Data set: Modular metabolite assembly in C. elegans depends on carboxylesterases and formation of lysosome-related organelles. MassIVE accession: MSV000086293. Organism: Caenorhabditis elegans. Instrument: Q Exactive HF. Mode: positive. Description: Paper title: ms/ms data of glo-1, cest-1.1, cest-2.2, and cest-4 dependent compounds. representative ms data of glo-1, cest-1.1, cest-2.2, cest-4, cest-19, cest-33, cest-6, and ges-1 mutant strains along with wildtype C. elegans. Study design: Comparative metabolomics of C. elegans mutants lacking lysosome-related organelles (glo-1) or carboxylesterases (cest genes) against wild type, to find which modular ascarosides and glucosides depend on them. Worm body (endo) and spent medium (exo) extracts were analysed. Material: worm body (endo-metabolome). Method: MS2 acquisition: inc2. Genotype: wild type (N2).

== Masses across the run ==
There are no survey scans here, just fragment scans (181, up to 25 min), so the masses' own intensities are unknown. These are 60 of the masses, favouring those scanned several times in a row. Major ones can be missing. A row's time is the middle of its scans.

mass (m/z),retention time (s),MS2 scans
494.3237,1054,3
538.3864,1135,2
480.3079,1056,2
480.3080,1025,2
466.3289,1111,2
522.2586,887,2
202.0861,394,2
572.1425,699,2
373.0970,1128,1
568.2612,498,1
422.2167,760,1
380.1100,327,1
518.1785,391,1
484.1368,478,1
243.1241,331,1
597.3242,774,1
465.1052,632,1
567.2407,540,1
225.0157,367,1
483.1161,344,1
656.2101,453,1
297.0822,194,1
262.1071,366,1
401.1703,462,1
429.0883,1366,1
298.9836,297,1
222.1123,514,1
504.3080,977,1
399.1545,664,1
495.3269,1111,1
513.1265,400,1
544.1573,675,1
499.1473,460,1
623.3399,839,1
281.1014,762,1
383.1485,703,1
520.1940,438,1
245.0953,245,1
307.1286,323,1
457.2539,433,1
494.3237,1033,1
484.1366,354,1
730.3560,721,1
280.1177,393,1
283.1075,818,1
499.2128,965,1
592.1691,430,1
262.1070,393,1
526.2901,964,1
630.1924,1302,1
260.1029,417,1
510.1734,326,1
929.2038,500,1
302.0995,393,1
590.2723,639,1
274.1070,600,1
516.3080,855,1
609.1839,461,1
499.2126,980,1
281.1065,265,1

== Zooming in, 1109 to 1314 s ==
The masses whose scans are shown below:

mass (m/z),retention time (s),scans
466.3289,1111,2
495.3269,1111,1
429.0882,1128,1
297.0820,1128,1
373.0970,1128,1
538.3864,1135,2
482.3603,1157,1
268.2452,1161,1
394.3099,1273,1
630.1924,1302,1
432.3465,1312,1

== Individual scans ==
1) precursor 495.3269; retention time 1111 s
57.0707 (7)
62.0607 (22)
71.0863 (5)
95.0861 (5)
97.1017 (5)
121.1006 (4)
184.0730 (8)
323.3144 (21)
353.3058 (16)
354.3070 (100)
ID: Small ions: 97.1017 C7H13+, 71.0863 C5H11+, 62.0607 C2H8NO+, 57.0707 C4H9+.

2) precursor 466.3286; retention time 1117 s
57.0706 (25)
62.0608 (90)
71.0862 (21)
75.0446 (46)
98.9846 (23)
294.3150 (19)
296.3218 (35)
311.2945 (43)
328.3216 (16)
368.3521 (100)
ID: Tentative composition C23H49NO6P+. (p = 0.62).
Annotated peaks:
  368.3521 = C23H46NO2+ (loss of H3PO4)
  328.3216 = C20H42NO2+
  311.2945 = C20H39O2+
  98.9846 = H4O4P+
  75.0446 = C3H7O2+
  71.0862 = C5H11+
  62.0608 = C2H8NO+
  57.0706 = C4H9+

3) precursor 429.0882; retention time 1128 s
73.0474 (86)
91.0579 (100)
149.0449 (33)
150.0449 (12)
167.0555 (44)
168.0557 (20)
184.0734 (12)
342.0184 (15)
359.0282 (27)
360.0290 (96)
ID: Small ions: 168.0557 C10H6N3+, 149.0449 C5H9O5+.

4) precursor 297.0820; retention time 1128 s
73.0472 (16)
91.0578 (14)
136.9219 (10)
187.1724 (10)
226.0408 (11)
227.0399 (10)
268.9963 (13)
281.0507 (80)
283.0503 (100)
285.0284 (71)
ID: Likely iron adduct ion: FeC10H25O4S+. (p = 0.84)

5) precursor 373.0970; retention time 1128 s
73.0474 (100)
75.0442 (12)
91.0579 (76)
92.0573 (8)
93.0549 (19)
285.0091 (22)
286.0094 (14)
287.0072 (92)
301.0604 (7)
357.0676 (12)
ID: Likely siloxane background ion. (p = 0.95)

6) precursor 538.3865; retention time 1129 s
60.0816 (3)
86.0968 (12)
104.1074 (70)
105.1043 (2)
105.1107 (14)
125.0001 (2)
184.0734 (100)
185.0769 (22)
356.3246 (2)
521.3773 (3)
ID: Lipid: LPC 19:0 (C27H56NO7P, [M+H]+).
Annotated peaks:
  184.0734 = C5H15NO4P+
  104.1074 = C5H14NO+
  86.0968 = C5H12N+

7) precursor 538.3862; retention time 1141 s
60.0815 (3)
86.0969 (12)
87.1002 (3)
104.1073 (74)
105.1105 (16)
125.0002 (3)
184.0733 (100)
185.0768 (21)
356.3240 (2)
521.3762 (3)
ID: [M+H]+ of LPC 19:0, C27H56NO7P (rule-based lipid annotation).
Annotated peaks:
  184.0733 = C5H15NO4P+
  104.1073 = C5H14NO+
  86.0969 = C5H12N+

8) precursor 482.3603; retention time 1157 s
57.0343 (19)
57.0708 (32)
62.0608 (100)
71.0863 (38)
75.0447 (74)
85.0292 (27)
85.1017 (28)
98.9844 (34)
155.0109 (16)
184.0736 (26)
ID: Likely the lipid LPE O-19:0 (C24H52NO6P, [M+H]+). (p = 0.74).
Annotated peaks:
  184.0736 = C5H15NO4P+
  155.0109 = C3H8O5P+
  98.9844 = H4O4P+
  85.1017 = C6H13+
  85.0292 = C4H5O2+
  75.0447 = C3H7O2+
  71.0863 = C5H11+
  62.0608 = C2H8NO+
  57.0708 = C4H9+
  57.0343 = C3H5O+

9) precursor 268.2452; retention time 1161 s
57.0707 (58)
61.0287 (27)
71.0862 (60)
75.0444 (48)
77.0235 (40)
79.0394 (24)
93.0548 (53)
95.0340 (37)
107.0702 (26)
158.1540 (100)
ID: Small ions: 61.0287 C2H5O2+, 57.0707 C4H9+.

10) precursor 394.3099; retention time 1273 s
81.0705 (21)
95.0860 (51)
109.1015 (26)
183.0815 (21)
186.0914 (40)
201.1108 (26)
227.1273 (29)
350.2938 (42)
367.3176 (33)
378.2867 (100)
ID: Small ions: 109.1015 C8H13+, 95.0860 C7H11+, 81.0705 C6H9+.

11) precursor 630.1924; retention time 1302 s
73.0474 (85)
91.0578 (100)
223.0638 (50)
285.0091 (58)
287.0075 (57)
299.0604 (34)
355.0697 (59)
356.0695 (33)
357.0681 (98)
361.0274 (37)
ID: No confident match or formula.

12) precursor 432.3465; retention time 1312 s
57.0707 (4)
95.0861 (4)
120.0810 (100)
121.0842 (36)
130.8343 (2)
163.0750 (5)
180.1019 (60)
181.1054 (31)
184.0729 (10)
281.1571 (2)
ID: Likely formula C27H45NO3 ([M+H]+, ion C27H46NO3+). (p = 0.98). Likely class: Carboxylic acids and derivatives.
Annotated peaks:
  180.1019 = C10H14NO2+
  163.0750 = C10H11O2+
  120.0810 = C8H10N+
Ranked candidates for C27H45NO3 [M+H]+:
  N-Stearoyl phenylalanine, CCCCCCCCCCCCCCCCCC(=O)NC(Cc1ccccc1)C(=O)O: 10%
  other: 90%

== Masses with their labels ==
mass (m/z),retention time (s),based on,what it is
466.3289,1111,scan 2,tentatively C23H49NO6P+
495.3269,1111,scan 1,unlabelled
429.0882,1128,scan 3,unlabelled
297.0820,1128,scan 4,probably an iron adduct ion
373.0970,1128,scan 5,probably a siloxane background ion
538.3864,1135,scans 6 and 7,"LPC 19:0, C27H56NO7P [M+H]+"
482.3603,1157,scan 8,"likely LPE O-19:0, C24H52NO6P [M+H]+"
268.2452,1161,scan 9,unlabelled
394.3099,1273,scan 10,unlabelled
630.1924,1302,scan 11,unlabelled
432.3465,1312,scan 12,probably C27H45NO3 [M+H]+